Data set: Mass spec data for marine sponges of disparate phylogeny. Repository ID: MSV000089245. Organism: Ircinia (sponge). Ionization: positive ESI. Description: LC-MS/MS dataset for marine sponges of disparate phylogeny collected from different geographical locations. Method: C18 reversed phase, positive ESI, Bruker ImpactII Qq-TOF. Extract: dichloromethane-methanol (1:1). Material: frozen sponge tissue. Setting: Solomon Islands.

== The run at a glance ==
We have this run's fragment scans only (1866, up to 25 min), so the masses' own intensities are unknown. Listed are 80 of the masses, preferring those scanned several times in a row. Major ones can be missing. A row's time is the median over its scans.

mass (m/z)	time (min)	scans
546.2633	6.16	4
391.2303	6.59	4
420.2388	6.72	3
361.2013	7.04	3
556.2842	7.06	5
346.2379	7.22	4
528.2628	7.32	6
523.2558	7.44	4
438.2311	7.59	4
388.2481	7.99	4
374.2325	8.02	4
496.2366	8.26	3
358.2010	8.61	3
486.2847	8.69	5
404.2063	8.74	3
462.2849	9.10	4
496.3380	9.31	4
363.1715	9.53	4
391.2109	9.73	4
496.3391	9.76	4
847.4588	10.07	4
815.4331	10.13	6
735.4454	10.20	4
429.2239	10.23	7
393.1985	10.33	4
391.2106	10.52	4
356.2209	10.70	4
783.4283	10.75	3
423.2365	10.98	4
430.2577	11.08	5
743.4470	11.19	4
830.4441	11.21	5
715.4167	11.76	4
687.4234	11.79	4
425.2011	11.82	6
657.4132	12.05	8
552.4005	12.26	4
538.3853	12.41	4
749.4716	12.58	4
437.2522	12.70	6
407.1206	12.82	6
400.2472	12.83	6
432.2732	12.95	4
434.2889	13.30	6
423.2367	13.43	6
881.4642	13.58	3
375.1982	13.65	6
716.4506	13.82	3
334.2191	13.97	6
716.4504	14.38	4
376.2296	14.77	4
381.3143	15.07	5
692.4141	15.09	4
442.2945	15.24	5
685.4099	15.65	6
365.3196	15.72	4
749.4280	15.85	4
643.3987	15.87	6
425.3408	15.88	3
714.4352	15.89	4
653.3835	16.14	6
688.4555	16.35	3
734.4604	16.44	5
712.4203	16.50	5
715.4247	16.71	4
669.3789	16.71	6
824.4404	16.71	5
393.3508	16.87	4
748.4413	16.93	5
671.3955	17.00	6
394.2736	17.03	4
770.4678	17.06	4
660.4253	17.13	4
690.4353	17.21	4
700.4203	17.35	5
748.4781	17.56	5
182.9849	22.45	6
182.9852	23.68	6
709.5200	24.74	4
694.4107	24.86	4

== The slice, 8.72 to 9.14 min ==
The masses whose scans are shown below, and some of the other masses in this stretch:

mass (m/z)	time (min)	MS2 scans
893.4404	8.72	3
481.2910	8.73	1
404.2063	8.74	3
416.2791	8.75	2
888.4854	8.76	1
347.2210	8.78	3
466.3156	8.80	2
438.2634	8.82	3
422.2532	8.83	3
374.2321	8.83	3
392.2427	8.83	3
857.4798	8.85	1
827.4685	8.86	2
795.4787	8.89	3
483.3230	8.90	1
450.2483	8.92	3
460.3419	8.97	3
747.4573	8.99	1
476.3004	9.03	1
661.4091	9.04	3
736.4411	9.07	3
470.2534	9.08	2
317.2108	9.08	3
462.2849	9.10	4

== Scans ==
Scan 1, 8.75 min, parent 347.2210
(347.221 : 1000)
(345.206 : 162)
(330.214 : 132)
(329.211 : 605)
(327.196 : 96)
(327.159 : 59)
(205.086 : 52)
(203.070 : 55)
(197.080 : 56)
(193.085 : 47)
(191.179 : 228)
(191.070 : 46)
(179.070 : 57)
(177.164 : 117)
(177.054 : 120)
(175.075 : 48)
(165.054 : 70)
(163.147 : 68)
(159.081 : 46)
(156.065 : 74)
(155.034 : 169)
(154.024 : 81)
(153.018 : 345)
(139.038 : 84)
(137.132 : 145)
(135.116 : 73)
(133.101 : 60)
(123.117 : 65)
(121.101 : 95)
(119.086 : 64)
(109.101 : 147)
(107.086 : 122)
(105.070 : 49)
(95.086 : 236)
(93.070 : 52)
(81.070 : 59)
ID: Ion C21H31O4+, likely [M+H]+ of C21H30O4; structure open. Estimated probability 0.92.
Candidates for C21H30O4 [M+H]+, with the chance of each: 0.15 CC1(C)CCCC2(C)C1CCC1(C)Oc3cc(O)c(O)cc3C(O)C12; 0.10 CC1CCC2C(C)(C)CCCC2(C)C1=Cc1c(O)c(O)cc(O)c1O; 0.75 none of these
Peak formulas, by exact mass: 347.221 = C21H31O4+ precursor; 329.211 = C21H29O3+ (H2O lost); 205.086 = C12H13O3+ (C9H18O lost); 203.070 = C12H11O3+ (C9H20O lost); 197.080 = C10H13O4+ (C11H18 lost); 193.085 = C11H13O3+ (C10H18O lost); 191.179 = C14H23+ (C7H8O4 lost); 191.070 = C11H11O3+ (C10H20O lost); 179.070 = C10H11O3+ (C11H20O lost); 177.054 = C10H9O3+ (C11H22O lost); 175.075 = C11H11O2+ (C10H20O2 lost); 165.054 = C9H9O3+ (C12H22O lost); 163.147 = C12H19+ (C9H12O4 lost); 159.081 = C11H11O+ (C10H20O3 lost); 155.034 = C7H7O4+ (C14H24 lost); 153.018 = C7H5O4+ (C14H26 lost); 139.038 = C7H7O3+; 135.116 = C10H15+; 133.101 = C10H13+; 123.117 = C9H15+; 121.101 = C9H13+; 119.086 = C9H11+; 109.101 = C8H13+; 107.086 = C8H11+; 105.070 = C8H9+; 95.086 = C7H11+; 93.070 = C7H9+; 81.070 = C6H9+

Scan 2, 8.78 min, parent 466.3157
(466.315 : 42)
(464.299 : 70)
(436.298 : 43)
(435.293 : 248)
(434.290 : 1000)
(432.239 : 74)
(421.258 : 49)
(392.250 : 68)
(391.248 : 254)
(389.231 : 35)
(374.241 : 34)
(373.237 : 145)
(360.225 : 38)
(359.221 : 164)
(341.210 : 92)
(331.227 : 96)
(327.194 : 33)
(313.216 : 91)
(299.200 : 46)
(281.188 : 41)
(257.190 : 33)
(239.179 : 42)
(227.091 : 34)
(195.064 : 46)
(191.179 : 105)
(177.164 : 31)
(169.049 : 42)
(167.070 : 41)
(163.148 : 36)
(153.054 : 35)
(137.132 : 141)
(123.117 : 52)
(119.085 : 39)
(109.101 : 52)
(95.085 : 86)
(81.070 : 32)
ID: Ion C26H44NO6+, likely [M+H]+ of C26H43NO6; structure open. Estimated probability 0.77.
Peak formulas, by exact mass: 466.315 = C26H44NO6+ precursor; 434.290 = C25H40NO5+ (CH4O lost); 421.258 = C24H37O6+ (C2H7N lost); 391.248 = C23H35O5+ (C3H9NO lost); 373.237 = C23H33O4+; 331.227 = C21H31O3+ (C5H13NO3 lost); 239.179 = C18H23+; 195.064 = C10H11O4+; 191.179 = C14H23+; 169.049 = C8H9O4+; 167.070 = C9H11O3+; 123.117 = C9H15+; 109.101 = C8H13+; 95.085 = C7H11+

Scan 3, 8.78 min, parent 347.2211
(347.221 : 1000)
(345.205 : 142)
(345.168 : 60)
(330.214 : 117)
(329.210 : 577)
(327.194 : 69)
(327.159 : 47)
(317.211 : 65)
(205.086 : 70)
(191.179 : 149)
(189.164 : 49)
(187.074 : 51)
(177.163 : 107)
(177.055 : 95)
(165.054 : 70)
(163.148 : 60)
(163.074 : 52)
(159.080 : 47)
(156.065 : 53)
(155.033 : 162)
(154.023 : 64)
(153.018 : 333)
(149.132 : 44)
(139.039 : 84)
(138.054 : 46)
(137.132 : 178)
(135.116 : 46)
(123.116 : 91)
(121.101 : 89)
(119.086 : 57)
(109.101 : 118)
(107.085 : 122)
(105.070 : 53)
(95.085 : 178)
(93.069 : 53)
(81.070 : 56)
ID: Ion C21H31O4+, likely [M+H]+ of C21H30O4; structure open. Estimated probability 0.88.
Candidates for C21H30O4 [M+H]+, with the chance of each: 0.09 CC1CCC2C(C)(C)CCCC2(C)C1=Cc1c(O)c(O)cc(O)c1O; 0.04 CC1(C)CCCC2(C)C1CCC1(C)Oc3cc(O)c(O)cc3C(O)C12; 0.87 none of these
Peak formulas, by exact mass: 347.221 = C21H31O4+ precursor; 329.210 = C21H29O3+ (H2O lost); 317.211 = C20H29O3+ (CH2O lost); 205.086 = C12H13O3+ (C9H18O lost); 191.179 = C14H23+ (C7H8O4 lost); 189.164 = C14H21+ (C7H10O4 lost); 187.074 = C12H11O2+ (C9H20O2 lost); 177.055 = C10H9O3+ (C11H22O lost); 165.054 = C9H9O3+ (C12H22O lost); 163.148 = C12H19+ (C9H12O4 lost); 163.074 = C10H11O2+ (C11H20O2 lost); 159.080 = C11H11O+ (C10H20O3 lost); 155.033 = C7H7O4+ (C14H24 lost); 153.018 = C7H5O4+ (C14H26 lost); 149.132 = C11H17+ (C10H14O4 lost); 139.039 = C7H7O3+; 135.116 = C10H15+; 123.116 = C9H15+; 121.101 = C9H13+; 119.086 = C9H11+; 109.101 = C8H13+; 107.085 = C8H11+; 105.070 = C8H9+; 95.085 = C7H11+; 93.069 = C7H9+; 81.070 = C6H9+

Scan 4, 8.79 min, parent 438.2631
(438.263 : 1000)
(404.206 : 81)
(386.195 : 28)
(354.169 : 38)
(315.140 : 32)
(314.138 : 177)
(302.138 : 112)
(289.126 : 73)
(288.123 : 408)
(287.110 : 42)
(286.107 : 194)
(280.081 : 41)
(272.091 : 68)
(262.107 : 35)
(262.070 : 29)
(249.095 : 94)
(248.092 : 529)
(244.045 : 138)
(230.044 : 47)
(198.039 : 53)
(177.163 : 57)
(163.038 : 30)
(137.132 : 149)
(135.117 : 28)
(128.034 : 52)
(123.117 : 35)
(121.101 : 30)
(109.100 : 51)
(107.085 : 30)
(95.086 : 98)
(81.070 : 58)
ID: Ion C25H37NNaO4+, likely [M+Na]+ of C25H37NO4; structure open. This ion alone may not settle the call. Estimated probability 0.72.
Peak formulas, by exact mass: 438.263 = C25H37NNaO4+ precursor; 354.169 = C19H25NNaO4+ (C6H12 lost); 302.138 = C17H20NO4+ (C8H17Na lost); 288.123 = C16H18NO4+ (C9H19Na lost); 262.107 = C14H16NO4+ (C11H21Na lost); 248.092 = C13H14NO4+ (C12H23Na lost); 163.038 = C9H7O3+; 135.117 = C10H15+; 128.034 = C5H6NO3+; 123.117 = C9H15+; 121.101 = C9H13+; 109.100 = C8H13+; 107.085 = C8H11+; 95.086 = C7H11+; 81.070 = C6H9+

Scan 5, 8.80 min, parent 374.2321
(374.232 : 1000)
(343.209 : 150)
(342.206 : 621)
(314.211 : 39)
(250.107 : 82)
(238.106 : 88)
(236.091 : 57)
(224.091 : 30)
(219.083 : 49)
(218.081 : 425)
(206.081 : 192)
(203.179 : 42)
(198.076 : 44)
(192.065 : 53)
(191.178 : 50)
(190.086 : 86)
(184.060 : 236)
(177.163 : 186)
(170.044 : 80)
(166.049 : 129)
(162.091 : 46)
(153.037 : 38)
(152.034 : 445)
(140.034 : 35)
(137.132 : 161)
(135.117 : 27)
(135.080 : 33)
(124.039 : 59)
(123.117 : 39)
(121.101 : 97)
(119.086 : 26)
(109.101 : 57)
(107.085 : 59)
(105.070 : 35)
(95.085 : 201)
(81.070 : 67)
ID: Ion formula probably C22H32NO4+. Estimated probability 0.79.
Peak formulas, by exact mass: 374.232 = C22H32NO4+ precursor; 342.206 = C21H28NO3+ (CH4O lost); 314.211 = C20H28NO2+ (C2H4O2 lost); 250.107 = C13H16NO4+ (C9H16 lost); 238.106 = C12H16NO4+ (C10H16 lost); 236.091 = C12H14NO4+ (C10H18 lost); 224.091 = C11H14NO4+ (C11H18 lost); 218.081 = C12H12NO3+ (C10H20O lost); 206.081 = C11H12NO3+ (C11H20O lost); 203.179 = C15H23+ (C7H9NO4 lost); 198.076 = C9H12NO4+ (C13H20 lost); 192.065 = C10H10NO3+ (C12H22O lost); 191.178 = C14H23+ (C8H9NO4 lost); 190.086 = C11H12NO2+ (C11H20O2 lost); 184.060 = C8H10NO4+ (C14H22 lost); 170.044 = C7H8NO4+; 166.049 = C8H8NO3+; 162.091 = C10H12NO+; 152.034 = C7H6NO3+; 140.034 = C6H6NO3+; 135.117 = C10H15+; 135.080 = C9H11O+; 124.039 = C6H6NO2+; 123.117 = C9H15+; 121.101 = C9H13+; 119.086 = C9H11+; 109.101 = C8H13+; 107.085 = C8H11+; 105.070 = C8H9+; 95.085 = C7H11+; 81.070 = C6H9+

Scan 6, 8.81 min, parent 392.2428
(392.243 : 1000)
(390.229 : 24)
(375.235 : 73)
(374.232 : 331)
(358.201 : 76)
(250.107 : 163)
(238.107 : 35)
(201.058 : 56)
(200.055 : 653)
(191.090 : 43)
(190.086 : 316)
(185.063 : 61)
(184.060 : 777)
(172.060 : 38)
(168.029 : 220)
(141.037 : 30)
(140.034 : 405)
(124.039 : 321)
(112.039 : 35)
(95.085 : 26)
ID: Ion formula probably C22H34NO5+. Estimated probability 0.77.
Peak formulas, by exact mass: 392.243 = C22H34NO5+ precursor; 374.232 = C22H32NO4+ (H2O lost); 358.201 = C21H28NO4+; 250.107 = C13H16NO4+ (C9H18O lost); 238.107 = C12H16NO4+ (C10H18O lost); 200.055 = C8H10NO5+ (C14H24 lost); 190.086 = C11H12NO2+; 184.060 = C8H10NO4+; 172.060 = C7H10NO4+; 168.029 = C7H6NO4+; 140.034 = C6H6NO3+; 124.039 = C6H6NO2+; 112.039 = C5H6NO2+

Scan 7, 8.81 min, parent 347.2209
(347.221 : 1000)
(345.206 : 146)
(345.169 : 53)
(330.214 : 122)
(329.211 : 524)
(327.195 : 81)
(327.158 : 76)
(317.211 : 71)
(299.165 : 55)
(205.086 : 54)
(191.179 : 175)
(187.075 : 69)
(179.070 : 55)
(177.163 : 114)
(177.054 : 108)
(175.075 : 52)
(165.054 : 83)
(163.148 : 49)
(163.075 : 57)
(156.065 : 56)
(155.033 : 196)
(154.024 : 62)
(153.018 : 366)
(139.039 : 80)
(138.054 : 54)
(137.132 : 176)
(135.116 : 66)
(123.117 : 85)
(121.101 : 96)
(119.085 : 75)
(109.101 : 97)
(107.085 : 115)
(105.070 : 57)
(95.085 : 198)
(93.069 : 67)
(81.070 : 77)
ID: Ion C21H31O4+, likely [M+H]+ of C21H30O4; structure open. Estimated probability 0.92.
Candidates for C21H30O4 [M+H]+, with the chance of each: 0.24 CC1(C)CCCC2(C)C1CCC1(C)Oc3cc(O)c(O)cc3C(O)C12; 0.15 CC1CCC2C(C)(C)CCCC2(C)C1=Cc1c(O)c(O)cc(O)c1O; 0.61 none of these
Peak formulas, by exact mass: 347.221 = C21H31O4+ precursor; 329.211 = C21H29O3+ (H2O lost); 317.211 = C20H29O3+ (CH2O lost); 299.165 = C19H23O3+; 205.086 = C12H13O3+ (C9H18O lost); 191.179 = C14H23+ (C7H8O4 lost); 187.075 = C12H11O2+ (C9H20O2 lost); 179.070 = C10H11O3+ (C11H20O lost); 177.054 = C10H9O3+ (C11H22O lost); 175.075 = C11H11O2+ (C10H20O2 lost); 165.054 = C9H9O3+ (C12H22O lost); 163.148 = C12H19+ (C9H12O4 lost); 163.075 = C10H11O2+ (C11H20O2 lost); 155.033 = C7H7O4+ (C14H24 lost); 153.018 = C7H5O4+ (C14H26 lost); 139.039 = C7H7O3+; 135.116 = C10H15+; 123.117 = C9H15+; 121.101 = C9H13+; 119.085 = C9H11+; 109.101 = C8H13+; 107.085 = C8H11+; 105.070 = C8H9+; 95.085 = C7H11+; 93.069 = C7H9+; 81.070 = C6H9+

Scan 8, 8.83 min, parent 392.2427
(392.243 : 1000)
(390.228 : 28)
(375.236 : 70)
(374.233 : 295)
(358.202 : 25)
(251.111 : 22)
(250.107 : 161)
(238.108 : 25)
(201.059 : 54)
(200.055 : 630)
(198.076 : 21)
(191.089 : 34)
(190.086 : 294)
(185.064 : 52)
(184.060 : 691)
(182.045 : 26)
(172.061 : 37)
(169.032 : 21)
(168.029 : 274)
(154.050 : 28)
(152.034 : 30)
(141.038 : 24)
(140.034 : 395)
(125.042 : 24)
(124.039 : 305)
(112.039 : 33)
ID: Ion formula probably C22H34NO5+. Estimated probability 0.77.
Peak formulas, by exact mass: 392.243 = C22H34NO5+ precursor; 374.233 = C22H32NO4+ (H2O lost); 250.107 = C13H16NO4+ (C9H18O lost); 200.055 = C8H10NO5+ (C14H24 lost); 190.086 = C11H12NO2+; 184.060 = C8H10NO4+; 172.061 = C7H10NO4+; 168.029 = C7H6NO4+; 154.050 = C7H8NO3+; 152.034 = C7H6NO3+; 140.034 = C6H6NO3+; 124.039 = C6H6NO2+; 112.039 = C5H6NO2+

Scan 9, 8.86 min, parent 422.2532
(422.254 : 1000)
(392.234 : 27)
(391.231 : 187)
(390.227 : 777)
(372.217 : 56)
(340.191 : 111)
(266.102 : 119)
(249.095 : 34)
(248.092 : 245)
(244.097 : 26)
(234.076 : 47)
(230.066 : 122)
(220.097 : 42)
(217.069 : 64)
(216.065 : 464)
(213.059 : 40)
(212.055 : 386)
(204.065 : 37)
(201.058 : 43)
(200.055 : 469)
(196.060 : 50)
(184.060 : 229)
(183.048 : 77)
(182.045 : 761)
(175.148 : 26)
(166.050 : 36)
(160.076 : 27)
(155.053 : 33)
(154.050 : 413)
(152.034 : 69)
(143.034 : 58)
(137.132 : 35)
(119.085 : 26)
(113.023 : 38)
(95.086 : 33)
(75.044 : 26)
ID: Ion C23H36NO6+, likely [M+H]+ of C23H35NO6; structure open. Estimated probability 0.79.
Peak formulas, by exact mass: 422.254 = C23H36NO6+ precursor; 390.227 = C22H32NO5+ (CH4O lost); 372.217 = C22H30NO4+; 340.191 = C21H26NO3+; 266.102 = C13H16NO5+ (C10H20O lost); 248.092 = C13H14NO4+ (C10H22O2 lost); 234.076 = C12H12NO4+ (C11H24O2 lost); 230.066 = C9H12NO6+ (C14H24 lost); 220.097 = C12H14NO3+; 216.065 = C12H10NO3+; 212.055 = C9H10NO5+; 204.065 = C11H10NO3+; 200.055 = C8H10NO5+; 196.060 = C9H10NO4+; 184.060 = C8H10NO4+; 182.045 = C8H8NO4+; 166.050 = C8H8NO3+; 154.050 = C7H8NO3+; 152.034 = C7H6NO3+; 143.034 = C6H7O4+; 113.023 = C5H5O3+; 95.086 = C7H11+

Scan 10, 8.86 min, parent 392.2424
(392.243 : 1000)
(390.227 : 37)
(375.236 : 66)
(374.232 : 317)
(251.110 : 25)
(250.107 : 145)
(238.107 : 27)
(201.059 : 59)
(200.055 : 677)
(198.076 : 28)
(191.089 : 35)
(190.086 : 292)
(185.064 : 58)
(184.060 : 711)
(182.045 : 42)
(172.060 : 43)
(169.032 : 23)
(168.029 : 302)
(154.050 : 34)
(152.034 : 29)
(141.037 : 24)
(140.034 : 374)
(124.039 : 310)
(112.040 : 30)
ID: Ion formula probably C22H34NO5+. Estimated probability 0.77.
Peak formulas, by exact mass: 392.243 = C22H34NO5+ precursor; 374.232 = C22H32NO4+ (H2O lost); 250.107 = C13H16NO4+ (C9H18O lost); 200.055 = C8H10NO5+ (C14H24 lost); 190.086 = C11H12NO2+; 184.060 = C8H10NO4+; 182.045 = C8H8NO4+; 172.060 = C7H10NO4+; 168.029 = C7H6NO4+; 154.050 = C7H8NO3+; 152.034 = C7H6NO3+; 140.034 = C6H6NO3+; 124.039 = C6H6NO2+; 112.040 = C5H6NO2+

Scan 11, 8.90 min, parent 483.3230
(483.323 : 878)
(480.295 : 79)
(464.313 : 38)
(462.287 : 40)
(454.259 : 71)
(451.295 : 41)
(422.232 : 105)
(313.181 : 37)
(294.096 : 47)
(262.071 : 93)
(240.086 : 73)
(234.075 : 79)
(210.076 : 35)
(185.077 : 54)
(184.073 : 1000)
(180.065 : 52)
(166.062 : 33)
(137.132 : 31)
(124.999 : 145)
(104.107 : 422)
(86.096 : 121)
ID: Fragments with one fitting formula: 104.107 C5H14NO+, 86.096 C5H12N+. Often a marker: 104.107 (choline); isomers are possible.

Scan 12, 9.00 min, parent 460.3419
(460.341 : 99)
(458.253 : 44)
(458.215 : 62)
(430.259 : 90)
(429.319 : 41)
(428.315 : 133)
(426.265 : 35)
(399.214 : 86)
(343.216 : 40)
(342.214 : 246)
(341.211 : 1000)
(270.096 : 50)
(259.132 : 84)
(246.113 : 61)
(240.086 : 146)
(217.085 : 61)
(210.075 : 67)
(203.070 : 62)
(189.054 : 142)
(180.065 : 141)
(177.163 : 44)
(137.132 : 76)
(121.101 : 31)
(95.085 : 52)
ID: Mass differences fit CH4O to 428.315. Fragments with one fitting formula: 95.085 C7H11+.

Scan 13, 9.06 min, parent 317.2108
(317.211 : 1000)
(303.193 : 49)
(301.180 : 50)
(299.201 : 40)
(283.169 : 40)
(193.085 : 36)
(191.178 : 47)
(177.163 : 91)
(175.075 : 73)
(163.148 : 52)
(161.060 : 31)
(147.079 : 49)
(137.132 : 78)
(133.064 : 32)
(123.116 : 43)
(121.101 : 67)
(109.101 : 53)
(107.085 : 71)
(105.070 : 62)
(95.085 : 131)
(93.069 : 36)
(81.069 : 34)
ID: Composition C20H29O3+; not identified further. Estimated probability 1.00.
Peak formulas, by exact mass: 317.211 = C20H29O3+ precursor; 303.193 = C19H27O3+ (CH2 lost); 301.180 = C19H25O3+ (CH4 lost); 299.201 = C20H27O2+ (H2O lost); 283.169 = C19H23O2+; 193.085 = C11H13O3+ (C9H16 lost); 191.178 = C14H23+ (C6H6O3 lost); 175.075 = C11H11O2+ (C9H18O lost); 163.148 = C12H19+ (C8H10O3 lost); 161.060 = C10H9O2+ (C10H20O lost); 147.079 = C10H11O+ (C10H18O2 lost); 133.064 = C9H9O+ (C11H20O2 lost); 123.116 = C9H15+ (C11H14O3 lost); 121.101 = C9H13+ (C11H16O3 lost); 109.101 = C8H13+; 107.085 = C8H11+; 105.070 = C8H9+; 95.085 = C7H11+; 93.069 = C7H9+; 81.069 = C6H9+

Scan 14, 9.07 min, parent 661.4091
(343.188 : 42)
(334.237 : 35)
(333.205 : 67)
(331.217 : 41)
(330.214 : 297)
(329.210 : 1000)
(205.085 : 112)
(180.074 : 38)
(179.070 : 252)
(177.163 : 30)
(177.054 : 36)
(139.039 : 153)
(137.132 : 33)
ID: Ion formula probably C41H57O7+. Estimated probability 0.58.
Peak formulas, by exact mass: 343.188 = C21H27O4+; 333.205 = C20H29O4+; 329.210 = C21H29O3+; 205.085 = C12H13O3+; 179.070 = C10H11O3+; 139.039 = C7H7O3+

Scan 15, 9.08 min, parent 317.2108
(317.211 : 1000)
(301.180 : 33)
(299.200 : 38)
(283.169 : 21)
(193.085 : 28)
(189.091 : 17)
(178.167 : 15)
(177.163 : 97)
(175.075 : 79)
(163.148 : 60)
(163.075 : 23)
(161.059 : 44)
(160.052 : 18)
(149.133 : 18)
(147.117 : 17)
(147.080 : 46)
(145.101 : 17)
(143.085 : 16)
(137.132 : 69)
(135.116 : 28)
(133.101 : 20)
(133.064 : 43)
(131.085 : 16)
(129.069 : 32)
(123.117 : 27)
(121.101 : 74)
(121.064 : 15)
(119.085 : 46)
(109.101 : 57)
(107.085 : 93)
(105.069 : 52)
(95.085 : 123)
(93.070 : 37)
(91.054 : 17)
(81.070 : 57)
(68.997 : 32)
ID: Composition C20H29O3+; not identified further. Estimated probability 1.00.
Peak formulas, by exact mass: 317.211 = C20H29O3+ precursor; 301.180 = C19H25O3+ (CH4 lost); 299.200 = C20H27O2+ (H2O lost); 283.169 = C19H23O2+; 193.085 = C11H13O3+ (C9H16 lost); 189.091 = C12H13O2+ (C8H16O lost); 175.075 = C11H11O2+ (C9H18O lost); 163.148 = C12H19+ (C8H10O3 lost); 163.075 = C10H11O2+ (C10H18O lost); 161.059 = C10H9O2+ (C10H20O lost); 149.133 = C11H17+ (C9H12O3 lost); 147.117 = C11H15+ (C9H14O3 lost); 147.080 = C10H11O+ (C10H18O2 lost); 145.101 = C11H13+ (C9H16O3 lost); 143.085 = C11H11+ (C9H18O3 lost); 135.116 = C10H15+ (C10H14O3 lost); 133.101 = C10H13+ (C10H16O3 lost); 133.064 = C9H9O+ (C11H20O2 lost); 131.085 = C10H11+ (C10H18O3 lost); 129.069 = C10H9+ (C10H20O3 lost); 123.117 = C9H15+ (C11H14O3 lost); 121.101 = C9H13+ (C11H16O3 lost); 121.064 = C8H9O+ (C12H20O2 lost); 119.085 = C9H11+ (C11H18O3 lost); 109.101 = C8H13+; 107.085 = C8H11+; 105.069 = C8H9+; 95.085 = C7H11+; 93.070 = C7H9+; 91.054 = C7H7+; 81.070 = C6H9+; 68.997 = C3HO2+

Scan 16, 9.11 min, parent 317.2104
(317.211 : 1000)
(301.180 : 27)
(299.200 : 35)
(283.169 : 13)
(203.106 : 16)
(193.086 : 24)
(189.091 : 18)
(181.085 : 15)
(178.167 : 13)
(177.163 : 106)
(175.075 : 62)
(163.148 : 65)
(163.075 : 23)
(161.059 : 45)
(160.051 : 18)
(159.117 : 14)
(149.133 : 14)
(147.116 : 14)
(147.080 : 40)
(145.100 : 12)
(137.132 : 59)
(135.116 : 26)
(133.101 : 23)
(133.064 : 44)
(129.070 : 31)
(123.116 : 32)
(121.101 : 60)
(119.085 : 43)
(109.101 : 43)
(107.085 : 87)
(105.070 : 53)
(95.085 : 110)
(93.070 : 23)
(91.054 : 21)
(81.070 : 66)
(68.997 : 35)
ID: Composition C20H29O3+; not identified further. Estimated probability 1.00.
Peak formulas, by exact mass: 317.211 = C20H29O3+ precursor; 301.180 = C19H25O3+ (CH4 lost); 299.200 = C20H27O2+ (H2O lost); 283.169 = C19H23O2+; 203.106 = C13H15O2+ (C7H14O lost); 193.086 = C11H13O3+ (C9H16 lost); 189.091 = C12H13O2+ (C8H16O lost); 181.085 = C10H13O3+ (C10H16 lost); 175.075 = C11H11O2+ (C9H18O lost); 163.148 = C12H19+ (C8H10O3 lost); 163.075 = C10H11O2+ (C10H18O lost); 161.059 = C10H9O2+ (C10H20O lost); 159.117 = C12H15+ (C8H14O3 lost); 149.133 = C11H17+ (C9H12O3 lost); 147.116 = C11H15+ (C9H14O3 lost); 147.080 = C10H11O+ (C10H18O2 lost); 145.100 = C11H13+ (C9H16O3 lost); 135.116 = C10H15+ (C10H14O3 lost); 133.101 = C10H13+ (C10H16O3 lost); 133.064 = C9H9O+ (C11H20O2 lost); 129.070 = C10H9+ (C10H20O3 lost); 123.116 = C9H15+ (C11H14O3 lost); 121.101 = C9H13+ (C11H16O3 lost); 119.085 = C9H11+ (C11H18O3 lost); 109.101 = C8H13+; 107.085 = C8H11+; 105.070 = C8H9+; 95.085 = C7H11+; 93.070 = C7H9+; 91.054 = C7H7+; 81.070 = C6H9+; 68.997 = C3HO2+

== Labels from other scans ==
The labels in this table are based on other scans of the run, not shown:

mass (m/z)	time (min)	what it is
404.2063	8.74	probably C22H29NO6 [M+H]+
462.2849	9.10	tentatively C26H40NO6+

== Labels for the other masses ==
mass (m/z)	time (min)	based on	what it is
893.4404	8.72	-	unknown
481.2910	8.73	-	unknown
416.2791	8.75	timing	probably [M+H]+ of the molecule that gives 438.2634 (C25H37NO4)
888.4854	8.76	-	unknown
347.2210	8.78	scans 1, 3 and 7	probably C21H30O4 [M+H]+
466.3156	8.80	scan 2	probably C26H43NO6 [M+H]+
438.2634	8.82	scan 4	probably C25H37NO4 [M+Na]+
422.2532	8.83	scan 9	probably C23H35NO6 [M+H]+
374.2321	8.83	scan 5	tentatively C22H32NO4+
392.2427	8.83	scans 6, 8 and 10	tentatively C22H34NO5+
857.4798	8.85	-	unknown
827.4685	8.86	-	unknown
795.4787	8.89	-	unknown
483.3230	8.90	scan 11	unknown
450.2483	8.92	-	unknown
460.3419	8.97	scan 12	unknown
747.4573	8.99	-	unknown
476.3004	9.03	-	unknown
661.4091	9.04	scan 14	tentatively C41H57O7+
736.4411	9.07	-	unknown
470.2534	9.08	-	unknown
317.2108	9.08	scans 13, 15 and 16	C20H29O3+

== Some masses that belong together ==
- At 8.82 min, 2 masses probably come from one molecule, C25H37NO4: 438.2634 [M+Na]+ and 416.2791 [M+H]+.